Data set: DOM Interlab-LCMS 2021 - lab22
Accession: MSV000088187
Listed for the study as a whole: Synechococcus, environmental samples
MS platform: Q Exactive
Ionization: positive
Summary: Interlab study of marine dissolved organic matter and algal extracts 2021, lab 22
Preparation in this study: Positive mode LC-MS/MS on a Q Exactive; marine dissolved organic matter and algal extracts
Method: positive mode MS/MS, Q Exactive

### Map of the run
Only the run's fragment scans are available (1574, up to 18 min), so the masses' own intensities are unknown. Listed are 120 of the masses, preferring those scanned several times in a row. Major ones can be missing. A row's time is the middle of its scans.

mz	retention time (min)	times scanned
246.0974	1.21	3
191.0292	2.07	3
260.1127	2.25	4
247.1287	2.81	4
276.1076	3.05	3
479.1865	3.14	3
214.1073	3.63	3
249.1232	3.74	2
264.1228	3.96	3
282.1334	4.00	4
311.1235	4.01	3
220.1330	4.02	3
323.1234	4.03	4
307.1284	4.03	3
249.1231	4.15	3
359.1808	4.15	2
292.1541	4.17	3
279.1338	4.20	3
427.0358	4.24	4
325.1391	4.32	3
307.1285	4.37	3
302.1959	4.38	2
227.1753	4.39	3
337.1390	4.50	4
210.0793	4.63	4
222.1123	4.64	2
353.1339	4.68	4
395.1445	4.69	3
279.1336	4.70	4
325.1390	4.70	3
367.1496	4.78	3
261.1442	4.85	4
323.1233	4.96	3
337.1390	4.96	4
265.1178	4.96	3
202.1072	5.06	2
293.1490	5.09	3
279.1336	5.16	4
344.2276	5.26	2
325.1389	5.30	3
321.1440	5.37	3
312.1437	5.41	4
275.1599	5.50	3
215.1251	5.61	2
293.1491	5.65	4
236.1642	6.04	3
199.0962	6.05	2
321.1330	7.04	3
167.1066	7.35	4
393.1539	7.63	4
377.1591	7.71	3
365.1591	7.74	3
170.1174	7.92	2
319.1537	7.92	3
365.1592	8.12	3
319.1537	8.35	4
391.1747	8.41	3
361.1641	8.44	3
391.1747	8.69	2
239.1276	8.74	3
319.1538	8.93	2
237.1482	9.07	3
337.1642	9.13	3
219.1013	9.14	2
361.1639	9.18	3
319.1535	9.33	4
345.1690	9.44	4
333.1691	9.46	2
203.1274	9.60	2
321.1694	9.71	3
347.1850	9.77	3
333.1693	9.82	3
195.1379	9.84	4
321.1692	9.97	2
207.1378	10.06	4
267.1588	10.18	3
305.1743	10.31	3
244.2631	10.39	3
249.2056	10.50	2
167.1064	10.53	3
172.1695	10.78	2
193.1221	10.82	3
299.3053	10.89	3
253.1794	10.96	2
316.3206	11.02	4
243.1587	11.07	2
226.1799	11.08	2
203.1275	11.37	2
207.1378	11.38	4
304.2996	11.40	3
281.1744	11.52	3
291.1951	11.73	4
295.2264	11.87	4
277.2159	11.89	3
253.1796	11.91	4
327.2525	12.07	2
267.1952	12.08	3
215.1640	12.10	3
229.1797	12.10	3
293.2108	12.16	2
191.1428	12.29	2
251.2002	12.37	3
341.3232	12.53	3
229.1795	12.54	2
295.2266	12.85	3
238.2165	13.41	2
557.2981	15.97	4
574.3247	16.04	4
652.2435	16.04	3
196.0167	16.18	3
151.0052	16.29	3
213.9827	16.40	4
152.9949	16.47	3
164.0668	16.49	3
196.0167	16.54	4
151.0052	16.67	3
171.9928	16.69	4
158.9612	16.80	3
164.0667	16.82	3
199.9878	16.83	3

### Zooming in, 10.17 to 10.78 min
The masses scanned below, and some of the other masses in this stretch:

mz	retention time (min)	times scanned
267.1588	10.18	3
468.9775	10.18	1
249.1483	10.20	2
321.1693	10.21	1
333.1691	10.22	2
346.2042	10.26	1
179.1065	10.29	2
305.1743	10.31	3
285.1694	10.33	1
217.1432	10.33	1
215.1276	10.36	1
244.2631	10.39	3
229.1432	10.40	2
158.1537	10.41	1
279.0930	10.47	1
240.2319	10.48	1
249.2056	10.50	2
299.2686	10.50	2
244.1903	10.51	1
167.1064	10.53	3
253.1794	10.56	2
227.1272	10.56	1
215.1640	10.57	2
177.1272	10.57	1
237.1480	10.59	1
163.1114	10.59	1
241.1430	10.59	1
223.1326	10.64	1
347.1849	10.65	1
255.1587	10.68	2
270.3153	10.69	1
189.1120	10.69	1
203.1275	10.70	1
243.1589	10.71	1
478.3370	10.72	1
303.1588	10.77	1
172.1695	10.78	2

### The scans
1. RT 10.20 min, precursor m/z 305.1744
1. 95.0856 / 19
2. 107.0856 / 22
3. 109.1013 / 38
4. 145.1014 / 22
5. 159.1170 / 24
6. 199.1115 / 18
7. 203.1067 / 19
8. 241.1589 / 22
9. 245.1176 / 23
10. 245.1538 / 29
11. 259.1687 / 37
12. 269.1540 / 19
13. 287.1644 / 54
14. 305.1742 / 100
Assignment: [M+H]+ of C18H24O4; best candidate, uncertain: C=C1CCC(C2CC(=O)OC2=O)C(=O)CCC2C1CC2(C)C.
Assigned peaks:
  95.0856: C7H11+
  107.0856: C8H11+ loss of C10H14O4
  109.1013: C8H13+ loss of C10H12O4
  145.1014: C11H13+ loss of C7H12O4
  159.1170: C12H15+ loss of C6H10O4
  199.1115: C14H15O+ loss of C4H10O3
  203.1067: C13H15O2+ loss of C5H10O2
  241.1589: C17H21O+ loss of CH2O2 + H2O
  245.1176: C15H17O3+ loss of C3H8O
  245.1538: C16H21O2+ loss of C2H4O2
  259.1687: C17H23O2+ loss of CH2O2
  269.1540: C18H21O2+ loss of 2 H2O
  287.1644: C18H23O3+ loss of H2O
  305.1742: C18H25O4+ precursor
Chance of each structure for C18H24O4 [M+H]+:
  C=C1CCC(C2CC(=O)OC2=O)C(=O)CCC2C1CC2(C)C (0.50)
  none of these (0.50)

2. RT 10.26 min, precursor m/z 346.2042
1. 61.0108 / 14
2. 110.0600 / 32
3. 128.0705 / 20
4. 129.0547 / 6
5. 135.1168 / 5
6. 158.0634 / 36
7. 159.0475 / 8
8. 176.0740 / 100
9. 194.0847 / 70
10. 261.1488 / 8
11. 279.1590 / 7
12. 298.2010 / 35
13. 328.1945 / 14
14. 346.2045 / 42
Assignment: Ion formula probably C17H32NO4S+.
Assigned peaks:
  61.0108: C2H5S+
  110.0600: C6H8NO+
  128.0705: C6H10NO2+
  129.0547: C6H9O3+
  135.1168: C10H15+
  158.0634: C7H12NOS+ loss of C10H20O3
  159.0475: C7H11O2S+ loss of C10H21NO2
  176.0740: C7H14NO2S+ loss of C10H18O2
  194.0847: C7H16NO3S+ loss of C10H16O
  298.2010: C16H28NO4+ loss of CH4S
  328.1945: C17H30NO3S+ loss of H2O
  346.2045: C17H32NO4S+ precursor

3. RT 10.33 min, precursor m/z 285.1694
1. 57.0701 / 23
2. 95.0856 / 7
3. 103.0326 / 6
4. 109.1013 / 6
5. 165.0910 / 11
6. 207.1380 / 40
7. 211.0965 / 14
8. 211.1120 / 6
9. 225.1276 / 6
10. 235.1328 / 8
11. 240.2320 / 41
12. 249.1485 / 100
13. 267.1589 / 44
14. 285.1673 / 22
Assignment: Likely formula C15H24O5 ([M+H]+, ion C15H25O5+).
Assigned peaks:
  57.0701: C4H9+
  95.0856: C7H11+ loss of C8H14O5
  109.1013: C8H13+ loss of C7H12O5
  165.0910: C10H13O2+ loss of C5H12O3
  207.1380: C13H19O2+ loss of C2H6O3
  211.0965: C11H15O4+ loss of C4H10O
  235.1328: C14H19O3+
  249.1485: C15H21O3+ loss of 2 H2O
  267.1589: C15H23O4+ loss of H2O
  285.1673: C15H25O5+ precursor

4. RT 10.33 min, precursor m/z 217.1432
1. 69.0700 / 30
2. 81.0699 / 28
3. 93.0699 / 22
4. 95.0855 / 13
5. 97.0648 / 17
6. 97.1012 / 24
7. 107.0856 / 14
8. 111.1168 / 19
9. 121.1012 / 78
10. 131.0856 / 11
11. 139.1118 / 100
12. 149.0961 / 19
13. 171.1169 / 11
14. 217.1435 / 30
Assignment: Neutral formula C11H20O4 ([M+H]+); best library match 10-Methoxy-10-oxodecanoic acid, SMILES COC(=O)CCCCCCCCC(=O)O. (Organic acids and derivatives > Hydroxy acids and derivatives).
Assigned peaks:
  69.0700: C5H9+ loss of C6H12O4
  81.0699: C6H9+ loss of C5H12O4
  93.0699: C7H9+
  95.0855: C7H11+ loss of C4H10O4
  97.0648: C6H9O+ loss of C5H12O3
  97.1012: C7H13+ loss of C4H8O4
  107.0856: C8H11+
  111.1168: C8H15+ loss of C3H6O4
  121.1012: C9H13+
  131.0856: C10H11+
  139.1118: C9H15O+ loss of C2H6O3
  149.0961: C10H13O+
  217.1435: C11H21O4+ precursor

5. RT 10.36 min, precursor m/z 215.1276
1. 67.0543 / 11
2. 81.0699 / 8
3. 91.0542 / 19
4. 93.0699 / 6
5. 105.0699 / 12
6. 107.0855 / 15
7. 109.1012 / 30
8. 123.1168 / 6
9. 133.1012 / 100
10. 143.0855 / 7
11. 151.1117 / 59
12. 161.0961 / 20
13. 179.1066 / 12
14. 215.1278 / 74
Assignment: C11H18O4, [M+H]+: 2-Undecenedioic acid or an isomer (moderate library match). O=C(O)C=CCCCCCCCC(=O)O Shorthand FA 11:2;O2. Belongs to Lipids and lipid-like molecules / Fatty Acyls.
Assigned peaks:
  81.0699: C6H9+ loss of C5H10O4
  91.0542: C7H7+
  93.0699: C7H9+ loss of C4H10O4
  105.0699: C8H9+
  107.0855: C8H11+ loss of C3H8O4
  109.1012: C8H13+ loss of C3H6O4
  123.1168: C9H15+ loss of C2H4O4
  133.1012: C10H13+
  151.1117: C10H15O+ loss of CH2O2 + H2O
  215.1278: C11H19O4+ precursor

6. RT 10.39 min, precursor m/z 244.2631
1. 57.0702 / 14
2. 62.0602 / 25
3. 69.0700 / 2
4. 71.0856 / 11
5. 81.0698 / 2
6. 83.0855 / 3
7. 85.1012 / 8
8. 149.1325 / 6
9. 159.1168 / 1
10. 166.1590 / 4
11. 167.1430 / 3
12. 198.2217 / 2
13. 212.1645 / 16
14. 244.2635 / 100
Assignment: Likely formula C15H33NO ([M+H]+, ion C15H34NO+).
Assigned peaks:
  57.0702: C4H9+ loss of C11H25NO
  62.0602: C2H8NO+ loss of C13H26
  69.0700: C5H9+
  71.0856: C5H11+ loss of C10H23NO
  81.0698: C6H9+
  83.0855: C6H11+
  85.1012: C6H13+ loss of C9H21NO
  198.2217: C13H28N+ loss of C2H6O
  244.2635: C15H34NO+ precursor
Chance of each structure for C15H33NO [M+H]+:
  2-(tridecan-2-ylamino)ethanol, CCCCCCCCCCCC(C)NCCO (0.15)
  none of these (0.85)

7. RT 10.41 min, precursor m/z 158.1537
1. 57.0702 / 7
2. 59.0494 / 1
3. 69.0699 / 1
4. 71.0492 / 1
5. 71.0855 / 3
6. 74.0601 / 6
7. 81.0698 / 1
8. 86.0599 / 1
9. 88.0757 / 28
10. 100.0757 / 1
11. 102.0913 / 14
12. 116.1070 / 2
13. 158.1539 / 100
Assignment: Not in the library, but it fragments like Perlargonic acid (CCCCCCCCC(=O)O) offset by -0.9840 = +HN -O. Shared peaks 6, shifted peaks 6. That gives C9H19NO ([M+H]+). Probably O replaced by NH (such as acid to amide); the site is not known. The scaffold is a hypothesis.
Assigned peaks:
  57.0702: C4H9+ loss of C5H11NO
  59.0494: C3H7O+ loss of C6H13N
  69.0699: C5H9+ loss of C4H11NO
  71.0492: C4H7O+ loss of C5H13N
  71.0855: C5H11+ loss of C4H9NO
  74.0601: C3H8NO+ loss of C6H12
  81.0698: C6H9+
  86.0599: C4H8NO+ loss of C5H12
  88.0757: C4H10NO+ loss of C5H10
  100.0757: C5H10NO+ loss of C4H10
  102.0913: C5H12NO+ loss of C4H8
  116.1070: C6H14NO+ loss of C3H6
  158.1539: C9H20NO+ precursor

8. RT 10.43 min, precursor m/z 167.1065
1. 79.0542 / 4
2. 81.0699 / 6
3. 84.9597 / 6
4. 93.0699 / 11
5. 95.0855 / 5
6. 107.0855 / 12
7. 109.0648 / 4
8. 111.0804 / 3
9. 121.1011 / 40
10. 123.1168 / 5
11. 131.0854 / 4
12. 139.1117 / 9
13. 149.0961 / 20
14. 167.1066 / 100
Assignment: Ion formula C10H15O2+; adduct and structure open.
Assigned peaks:
  79.0542: C6H7+ loss of C4H8O2
  81.0699: C6H9+ loss of C4H6O2
  93.0699: C7H9+ loss of C3H6O2
  95.0855: C7H11+ loss of C3H4O2
  107.0855: C8H11+ loss of C2H4O2
  109.0648: C7H9O+ loss of C3H6O
  111.0804: C7H11O+ loss of C3H4O
  121.1011: C9H13+ loss of CH2O2
  123.1168: C9H15+ loss of CO2
  131.0854: C10H11+ loss of 2 H2O
  139.1117: C9H15O+ loss of CO
  149.0961: C10H13O+ loss of H2O
  167.1066: C10H15O2+ precursor

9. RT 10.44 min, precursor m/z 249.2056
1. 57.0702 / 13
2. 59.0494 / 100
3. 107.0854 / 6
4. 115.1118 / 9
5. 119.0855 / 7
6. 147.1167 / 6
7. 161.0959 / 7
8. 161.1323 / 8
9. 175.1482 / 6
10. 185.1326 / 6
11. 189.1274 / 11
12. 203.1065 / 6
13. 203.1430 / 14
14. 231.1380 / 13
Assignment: Likely formula C13H28O4 ([M+H]+, ion C13H29O4+). Likely class: Organooxygen compounds.
Assigned peaks:
  57.0702: C4H9+ loss of C9H20O4
  59.0494: C3H7O+ loss of C10H22O3
  107.0854: C8H11+
  115.1118: C7H15O+ loss of C6H14O3
  119.0855: C9H11+
  147.1167: C11H15+
  161.1323: C12H17+

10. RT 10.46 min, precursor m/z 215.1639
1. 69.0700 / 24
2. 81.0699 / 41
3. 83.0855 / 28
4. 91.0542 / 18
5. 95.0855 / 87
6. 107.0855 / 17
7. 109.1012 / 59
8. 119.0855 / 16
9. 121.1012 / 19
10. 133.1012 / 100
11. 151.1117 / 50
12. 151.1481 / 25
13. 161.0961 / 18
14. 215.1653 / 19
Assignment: Likely formula C12H22O3 ([M+H]+, ion C12H23O3+).
Assigned peaks:
  69.0700: C5H9+ loss of C7H14O3
  81.0699: C6H9+ loss of C6H14O3
  83.0855: C6H11+ loss of C6H12O3
  91.0542: C7H7+
  95.0855: C7H11+ loss of C5H12O3
  107.0855: C8H11+
  109.1012: C8H13+ loss of C4H10O3
  119.0855: C9H11+
  121.1012: C9H13+
  133.1012: C10H13+
  151.1117: C10H15O+
  151.1481: C11H19+ loss of CH2O2 + H2O
  215.1653: C12H23O3+ precursor

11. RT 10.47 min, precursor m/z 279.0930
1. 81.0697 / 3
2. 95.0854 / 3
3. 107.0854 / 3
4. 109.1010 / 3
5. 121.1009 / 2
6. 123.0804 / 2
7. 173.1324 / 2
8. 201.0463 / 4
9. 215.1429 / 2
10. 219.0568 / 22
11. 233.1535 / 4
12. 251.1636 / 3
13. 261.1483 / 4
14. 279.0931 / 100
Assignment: Ion formula probably C18H16OP+. This scan alone may not settle the call.

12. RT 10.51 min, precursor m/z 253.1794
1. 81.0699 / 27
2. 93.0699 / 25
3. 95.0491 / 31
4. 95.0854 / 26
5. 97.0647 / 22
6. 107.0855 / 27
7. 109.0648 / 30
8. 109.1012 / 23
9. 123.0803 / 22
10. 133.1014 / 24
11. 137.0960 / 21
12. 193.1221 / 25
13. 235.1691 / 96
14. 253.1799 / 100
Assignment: Ion formula C15H25O3+; adduct and structure open.
Assigned peaks:
  81.0699: C6H9+ loss of C9H16O3
  93.0699: C7H9+ loss of C8H16O3
  95.0491: C6H7O+ loss of C9H18O2
  95.0854: C7H11+ loss of C8H14O3
  97.0647: C6H9O+ loss of C9H16O2
  107.0855: C8H11+ loss of C7H14O3
  109.0648: C7H9O+ loss of C8H16O2
  109.1012: C8H13+ loss of C7H12O3
  123.0803: C8H11O+ loss of C7H14O2
  133.1014: C10H13+ loss of C5H12O3
  137.0960: C9H13O+ loss of C6H12O2
  193.1221: C12H17O2+ loss of C3H8O
  235.1691: C15H23O2+ loss of H2O
  253.1799: C15H25O3+ precursor

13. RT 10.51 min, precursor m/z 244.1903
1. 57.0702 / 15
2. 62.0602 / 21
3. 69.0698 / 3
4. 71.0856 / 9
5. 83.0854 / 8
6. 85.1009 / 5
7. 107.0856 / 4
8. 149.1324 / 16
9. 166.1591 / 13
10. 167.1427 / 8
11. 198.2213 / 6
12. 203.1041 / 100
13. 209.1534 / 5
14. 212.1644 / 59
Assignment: Ion formula probably C13H26NO3+.
Assigned peaks:
  57.0702: C4H9+ loss of C9H17NO3
  62.0602: C2H8NO+ loss of C11H18O2
  71.0856: C5H11+ loss of C8H15NO3
  83.0854: C6H11+ loss of C7H15NO3
  85.1009: C6H13+ loss of C7H13NO3
  107.0856: C8H11+
  149.1324: C11H17+
  166.1591: C11H20N+ loss of C2H6O3
  167.1427: C11H19O+ loss of C2H7NO2
  209.1534: C13H21O2+ loss of H2O + NH3
  212.1644: C12H22NO2+ loss of CH4O

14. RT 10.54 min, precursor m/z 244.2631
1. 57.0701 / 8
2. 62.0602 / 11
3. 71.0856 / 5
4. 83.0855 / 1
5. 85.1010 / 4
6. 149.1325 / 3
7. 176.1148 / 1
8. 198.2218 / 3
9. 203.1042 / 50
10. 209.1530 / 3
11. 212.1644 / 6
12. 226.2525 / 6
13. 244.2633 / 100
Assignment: Likely formula C15H33NO ([M+H]+, ion C15H34NO+).

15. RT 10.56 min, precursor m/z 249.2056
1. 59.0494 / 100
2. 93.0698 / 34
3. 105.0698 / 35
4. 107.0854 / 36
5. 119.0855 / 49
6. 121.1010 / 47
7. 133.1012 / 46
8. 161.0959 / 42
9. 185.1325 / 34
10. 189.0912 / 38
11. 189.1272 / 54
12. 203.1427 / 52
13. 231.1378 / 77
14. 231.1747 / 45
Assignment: Ion formula C13H29O4+; adduct and structure open. This scan alone may not settle the call.

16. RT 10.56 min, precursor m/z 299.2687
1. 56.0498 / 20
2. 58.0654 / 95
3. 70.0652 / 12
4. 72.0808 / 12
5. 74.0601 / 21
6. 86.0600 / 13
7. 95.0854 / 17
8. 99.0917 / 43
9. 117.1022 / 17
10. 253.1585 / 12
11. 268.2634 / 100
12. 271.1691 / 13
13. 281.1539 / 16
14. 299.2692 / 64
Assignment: Ion formula C17H35N2O2+; adduct and structure open. This scan alone may not settle the call.
Assigned peaks:
  56.0498: C3H6N+
  58.0654: C3H8N+
  70.0652: C4H8N+
  72.0808: C4H10N+
  74.0601: C3H8NO+
  86.0600: C4H8NO+
  95.0854: C7H11+
  99.0917: C5H11N2+
  117.1022: C5H13N2O+ loss of C12H22O
  299.2692: C17H35N2O2+ precursor

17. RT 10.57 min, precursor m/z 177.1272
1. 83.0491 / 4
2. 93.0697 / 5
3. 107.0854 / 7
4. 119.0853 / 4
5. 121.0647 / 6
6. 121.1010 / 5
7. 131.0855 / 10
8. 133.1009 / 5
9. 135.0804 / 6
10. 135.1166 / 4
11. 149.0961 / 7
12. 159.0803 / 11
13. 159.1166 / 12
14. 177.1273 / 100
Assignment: Ion formula C12H17O+; adduct and structure open.
Assigned peaks:
  83.0491: C5H7O+ loss of C7H10
  93.0697: C7H9+ loss of C5H8O
  107.0854: C8H11+ loss of C4H6O
  119.0853: C9H11+ loss of C3H6O
  121.0647: C8H9O+ loss of C4H8
  121.1010: C9H13+ loss of C3H4O
  131.0855: C10H11+ loss of C2H6O
  133.1009: C10H13+ loss of C2H4O
  135.0804: C9H11O+ loss of C3H6
  135.1166: C10H15+ loss of C2H2O
  149.0961: C10H13O+ loss of C2H4
  159.1166: C12H15+ loss of H2O
  177.1273: C12H17O+ precursor

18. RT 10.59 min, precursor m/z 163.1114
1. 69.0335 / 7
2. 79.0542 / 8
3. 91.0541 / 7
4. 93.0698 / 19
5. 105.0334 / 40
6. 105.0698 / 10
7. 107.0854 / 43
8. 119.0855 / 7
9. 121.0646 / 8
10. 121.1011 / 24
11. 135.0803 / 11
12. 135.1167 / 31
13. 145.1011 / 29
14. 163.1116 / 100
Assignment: Ion formula C11H15O+; adduct and structure open.
Assigned peaks:
  69.0335: C4H5O+ loss of C7H10
  79.0542: C6H7+ loss of C5H8O
  91.0541: C7H7+ loss of C4H8O
  93.0698: C7H9+ loss of C4H6O
  105.0334: C7H5O+ loss of C4H10
  105.0698: C8H9+ loss of C3H6O
  107.0854: C8H11+ loss of C3H4O
  119.0855: C9H11+ loss of C2H4O
  121.0646: C8H9O+ loss of C3H6
  121.1011: C9H13+ loss of C2H2O
  135.0803: C9H11O+ loss of C2H4
  135.1167: C10H15+ loss of CO
  145.1011: C11H13+ loss of H2O
  163.1116: C11H15O+ precursor

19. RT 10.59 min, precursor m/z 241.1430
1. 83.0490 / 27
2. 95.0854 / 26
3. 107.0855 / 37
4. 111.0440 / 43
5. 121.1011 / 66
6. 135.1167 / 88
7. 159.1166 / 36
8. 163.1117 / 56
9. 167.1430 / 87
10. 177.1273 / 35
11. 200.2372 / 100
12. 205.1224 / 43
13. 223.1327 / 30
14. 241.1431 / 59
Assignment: Likely formula C13H20O4 ([M+H]+, ion C13H21O4+).
Assigned peaks:
  83.0490: C5H7O+ loss of C8H14O3
  95.0854: C7H11+ loss of C6H10O4
  107.0855: C8H11+ loss of C5H10O4
  111.0440: C6H7O2+ loss of C7H14O2
  121.1011: C9H13+ loss of C4H8O4
  135.1167: C10H15+ loss of C3H6O4
  159.1166: C12H15+
  163.1117: C11H15O+ loss of C2H6O3
  167.1430: C11H19O+ loss of C2H2O3
  177.1273: C12H17O+ loss of CH2O2 + H2O
  205.1224: C13H17O2+ loss of 2 H2O
  223.1327: C13H19O3+ loss of H2O
  241.1431: C13H21O4+ precursor

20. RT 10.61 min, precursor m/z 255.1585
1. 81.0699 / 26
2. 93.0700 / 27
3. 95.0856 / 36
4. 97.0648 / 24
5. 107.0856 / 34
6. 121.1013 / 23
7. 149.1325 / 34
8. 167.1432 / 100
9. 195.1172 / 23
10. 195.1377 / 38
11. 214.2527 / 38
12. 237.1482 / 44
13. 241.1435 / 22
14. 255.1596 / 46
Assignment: Likely formula C14H22O4 ([M+H]+, ion C14H23O4+).
Assigned peaks:
  81.0699: C6H9+ loss of C8H14O4
  93.0700: C7H9+ loss of C7H14O4
  95.0856: C7H11+ loss of C7H12O4
  97.0648: C6H9O+ loss of C8H14O3
  107.0856: C8H11+ loss of C6H12O4
  121.1013: C9H13+ loss of C5H10O4
  149.1325: C11H17+ loss of C3H6O4
  167.1432: C11H19O+ loss of C3H4O3
  195.1377: C12H19O2+ loss of C2H4O2
  237.1482: C14H21O3+ loss of H2O
  241.1435: C13H21O4+ loss of CH2
  255.1596: C14H23O4+ precursor

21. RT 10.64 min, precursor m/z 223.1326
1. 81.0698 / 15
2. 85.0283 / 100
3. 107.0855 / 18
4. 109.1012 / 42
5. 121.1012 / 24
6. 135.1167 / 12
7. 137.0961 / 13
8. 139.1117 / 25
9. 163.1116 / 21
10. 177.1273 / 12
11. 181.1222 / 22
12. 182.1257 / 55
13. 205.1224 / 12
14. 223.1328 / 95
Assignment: Appears at about the same time as scan 19, and together they fit one molecule, C13H20O4, as [M+H]+ there and [M+H-H2O]+ here. So this ion is probably C13H19O3+.
Assigned peaks:
  81.0698: C6H9+ loss of C7H10O3
  85.0283: C4H5O2+ loss of C9H14O
  107.0855: C8H11+ loss of C5H8O3
  109.1012: C8H13+ loss of C5H6O3
  121.1012: C9H13+ loss of C4H6O3
  135.1167: C10H15+ loss of C3H4O3
  137.0961: C9H13O+ loss of C4H6O2
  139.1117: C9H15O+ loss of C4H4O2
  163.1116: C11H15O+ loss of C2H4O2
  177.1273: C12H17O+ loss of CH2O2
  181.1222: C11H17O2+ loss of C2H2O
  205.1224: C13H17O2+ loss of H2O
  223.1328: C13H19O3+ precursor

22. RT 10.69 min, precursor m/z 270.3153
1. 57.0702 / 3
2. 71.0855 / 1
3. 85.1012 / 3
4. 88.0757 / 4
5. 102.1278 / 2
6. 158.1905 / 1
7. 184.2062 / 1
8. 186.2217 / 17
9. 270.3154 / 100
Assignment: Ion formula C18H40N+; adduct and structure open. Likely class: Organonitrogen compounds.
Assigned peaks:
  57.0702: C4H9+
  71.0855: C5H11+ loss of C13H29N
  85.1012: C6H13+ loss of C12H27N
  102.1278: C6H16N+ loss of C12H24
  158.1905: C10H24N+ loss of C8H16
  184.2062: C12H26N+ loss of C6H14
  186.2217: C12H28N+ loss of C6H12
  270.3154: C18H40N+ precursor

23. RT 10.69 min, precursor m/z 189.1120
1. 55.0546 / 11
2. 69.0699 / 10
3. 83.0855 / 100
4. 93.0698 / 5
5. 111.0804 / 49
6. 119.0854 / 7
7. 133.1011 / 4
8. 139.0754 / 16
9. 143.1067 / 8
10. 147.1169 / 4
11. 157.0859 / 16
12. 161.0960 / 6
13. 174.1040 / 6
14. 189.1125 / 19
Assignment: Ion formula C9H17O4+; adduct and structure open.
Assigned peaks:
  55.0546: C4H7+ loss of C5H10O4
  69.0699: C5H9+ loss of C4H8O4
  83.0855: C6H11+ loss of C3H6O4
  93.0698: C7H9+
  111.0804: C7H11O+ loss of C2H6O3
  139.0754: C8H11O2+
  143.1067: C8H15O2+ loss of CH2O2
  157.0859: C8H13O3+ loss of CH4O
  189.1125: C9H17O4+ precursor

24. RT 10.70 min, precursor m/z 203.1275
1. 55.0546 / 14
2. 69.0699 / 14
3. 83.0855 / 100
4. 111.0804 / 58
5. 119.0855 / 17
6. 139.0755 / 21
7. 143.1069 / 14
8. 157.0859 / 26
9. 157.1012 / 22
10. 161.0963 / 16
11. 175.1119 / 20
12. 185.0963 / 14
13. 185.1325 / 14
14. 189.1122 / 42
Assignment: Likely formula C10H18O4 ([M+H]+, ion C10H19O4+). Likely class: Fatty Acyls.
Assigned peaks:
  55.0546: C4H7+ loss of C6H12O4
  69.0699: C5H9+ loss of C5H10O4
  83.0855: C6H11+ loss of C4H8O4
  111.0804: C7H11O+ loss of C3H8O3
  119.0855: C9H11+
  139.0755: C8H11O2+
  143.1069: C8H15O2+ loss of C2H4O2
  157.0859: C8H13O3+ loss of C2H6O
  189.1122: C9H17O4+ loss of CH2
Chance of each structure for C10H18O4 [M+H]+:
  8-ethoxy-8-oxooctanoic acid, CCOC(=O)CCCCCCC(=O)O (0.18)
  Dimethyl suberate, COC(=O)CCCCCCC(=O)OC (0.13)
  Sebacic acid, O=C(O)CCCCCCCCC(=O)O (0.09)
  COC(=O)CCCCCCCC(=O)O (0.08)
  none of these (0.52)

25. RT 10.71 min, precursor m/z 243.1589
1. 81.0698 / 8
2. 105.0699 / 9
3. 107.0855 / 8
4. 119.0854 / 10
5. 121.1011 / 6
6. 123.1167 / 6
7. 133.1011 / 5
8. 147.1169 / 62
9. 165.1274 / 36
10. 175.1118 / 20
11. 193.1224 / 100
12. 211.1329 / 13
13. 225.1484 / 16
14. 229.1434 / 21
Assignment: Ion formula C13H23O4+; adduct and structure open.
Assigned peaks:
  81.0698: C6H9+ loss of C7H14O4
  105.0699: C8H9+
  107.0855: C8H11+ loss of C5H12O4
  119.0854: C9H11+
  121.1011: C9H13+ loss of C4H10O4
  123.1167: C9H15+ loss of C4H8O4
  133.1011: C10H13+
  147.1169: C11H15+
  165.1274: C11H17O+ loss of C2H6O3
  175.1118: C12H15O+
  193.1224: C12H17O2+
  211.1329: C12H19O3+ loss of CH4O
  225.1484: C13H21O3+ loss of H2O
  229.1434: C12H21O4+ loss of CH2

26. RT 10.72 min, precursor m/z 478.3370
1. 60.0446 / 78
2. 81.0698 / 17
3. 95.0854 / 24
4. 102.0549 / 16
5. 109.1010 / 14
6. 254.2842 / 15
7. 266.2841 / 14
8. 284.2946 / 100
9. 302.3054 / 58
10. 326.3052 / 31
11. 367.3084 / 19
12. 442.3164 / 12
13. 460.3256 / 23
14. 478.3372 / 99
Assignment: Ion formula C24H48NO8+; adduct and structure open.
Assigned peaks:
  60.0446: C2H6NO+
  81.0698: C6H9+
  95.0854: C7H11+
  102.0549: C4H8NO2+
  109.1010: C8H13+
  254.2842: C17H36N+
  266.2841: C18H36N+
  284.2946: C18H38NO+ loss of C6H10O7
  302.3054: C18H40NO2+ loss of C6H8O6
  326.3052: C20H40NO2+ loss of C4H8O6
  442.3164: C24H44NO6+ loss of 2 H2O
  460.3256: C24H46NO7+ loss of H2O
  478.3372: C24H48NO8+ precursor

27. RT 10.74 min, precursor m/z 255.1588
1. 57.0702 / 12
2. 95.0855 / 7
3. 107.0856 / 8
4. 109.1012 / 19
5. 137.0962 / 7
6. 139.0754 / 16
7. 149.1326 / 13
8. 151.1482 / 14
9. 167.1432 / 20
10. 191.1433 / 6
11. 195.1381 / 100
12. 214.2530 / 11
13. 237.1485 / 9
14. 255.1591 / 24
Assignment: Ion formula C14H23O4+; adduct and structure open.
Assigned peaks:
  57.0702: C4H9+ loss of C10H14O4
  95.0855: C7H11+ loss of C7H12O4
  107.0856: C8H11+ loss of C6H12O4
  109.1012: C8H13+ loss of C6H10O4
  137.0962: C9H13O+ loss of C5H10O3
  139.0754: C8H11O2+ loss of C6H12O2
  149.1326: C11H17+ loss of C3H6O4
  151.1482: C11H19+ loss of C3H4O4
  167.1432: C11H19O+ loss of C3H4O3
  191.1433: C13H19O+ loss of CH2O2 + H2O
  195.1381: C12H19O2+ loss of C2H4O2
  237.1485: C14H21O3+ loss of H2O
  255.1591: C14H23O4+ precursor

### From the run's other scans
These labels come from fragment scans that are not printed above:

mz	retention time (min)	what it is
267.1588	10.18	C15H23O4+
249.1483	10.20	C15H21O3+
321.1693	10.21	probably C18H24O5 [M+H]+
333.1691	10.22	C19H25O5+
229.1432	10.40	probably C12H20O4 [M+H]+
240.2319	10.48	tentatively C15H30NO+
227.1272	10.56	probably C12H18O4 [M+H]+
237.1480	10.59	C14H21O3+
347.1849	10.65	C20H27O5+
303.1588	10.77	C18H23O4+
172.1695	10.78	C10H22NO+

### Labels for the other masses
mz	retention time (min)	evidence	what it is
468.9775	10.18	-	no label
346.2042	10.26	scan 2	tentatively C17H32NO4S+
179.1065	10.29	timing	probably [M+H-2H2O]+ of the molecule that gives 215.1276 (tentatively 2-Undecenedioic acid or an isomer)
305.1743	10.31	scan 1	tentatively C=C1CCC(C2CC(=O)OC2=O)C(=O)CCC2C1CC2(C)C, C18H24O4 [M+H]+
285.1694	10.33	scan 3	probably C15H24O5 [M+H]+
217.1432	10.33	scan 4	putatively 10-Methoxy-10-oxodecanoic acid, C11H20O4 [M+H]+, usually a lab contaminant
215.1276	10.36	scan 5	tentatively 2-Undecenedioic acid or an isomer, C11H18O4 [M+H]+
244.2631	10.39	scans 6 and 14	probably C15H33NO [M+H]+
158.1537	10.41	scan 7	probably C9H19NO [M+H]+
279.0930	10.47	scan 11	tentatively C18H16OP+
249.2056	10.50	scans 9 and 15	probably C13H28O4 [M+H]+
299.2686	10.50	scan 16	probably C17H35N2O2+
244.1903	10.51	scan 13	tentatively C13H26NO3+
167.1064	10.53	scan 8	C10H15O2+
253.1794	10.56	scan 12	C15H25O3+
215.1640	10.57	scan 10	probably C12H22O3 [M+H]+
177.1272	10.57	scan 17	C12H17O+
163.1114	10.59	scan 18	C11H15O+
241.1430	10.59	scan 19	probably C13H20O4 [M+H]+
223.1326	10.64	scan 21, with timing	probably [M+H-H2O]+ of the molecule that gives 241.1430 (C13H20O4)
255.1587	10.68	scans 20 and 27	probably C14H22O4 [M+H]+
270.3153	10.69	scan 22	C18H40N+
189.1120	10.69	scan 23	C9H17O4+
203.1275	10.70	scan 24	probably C10H18O4 [M+H]+
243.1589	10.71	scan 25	C13H23O4+
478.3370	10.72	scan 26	C24H48NO8+

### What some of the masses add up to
- At 10.36 min, 2 masses probably come from one molecule, tentatively 2-Undecenedioic acid or an isomer (C11H18O4): 215.1276 [M+H]+ and 179.1065 [M+H-2H2O]+.
- At 10.59 min, 2 masses probably come from one molecule, C13H20O4: 241.1430 [M+H]+ and 223.1326 [M+H-H2O]+.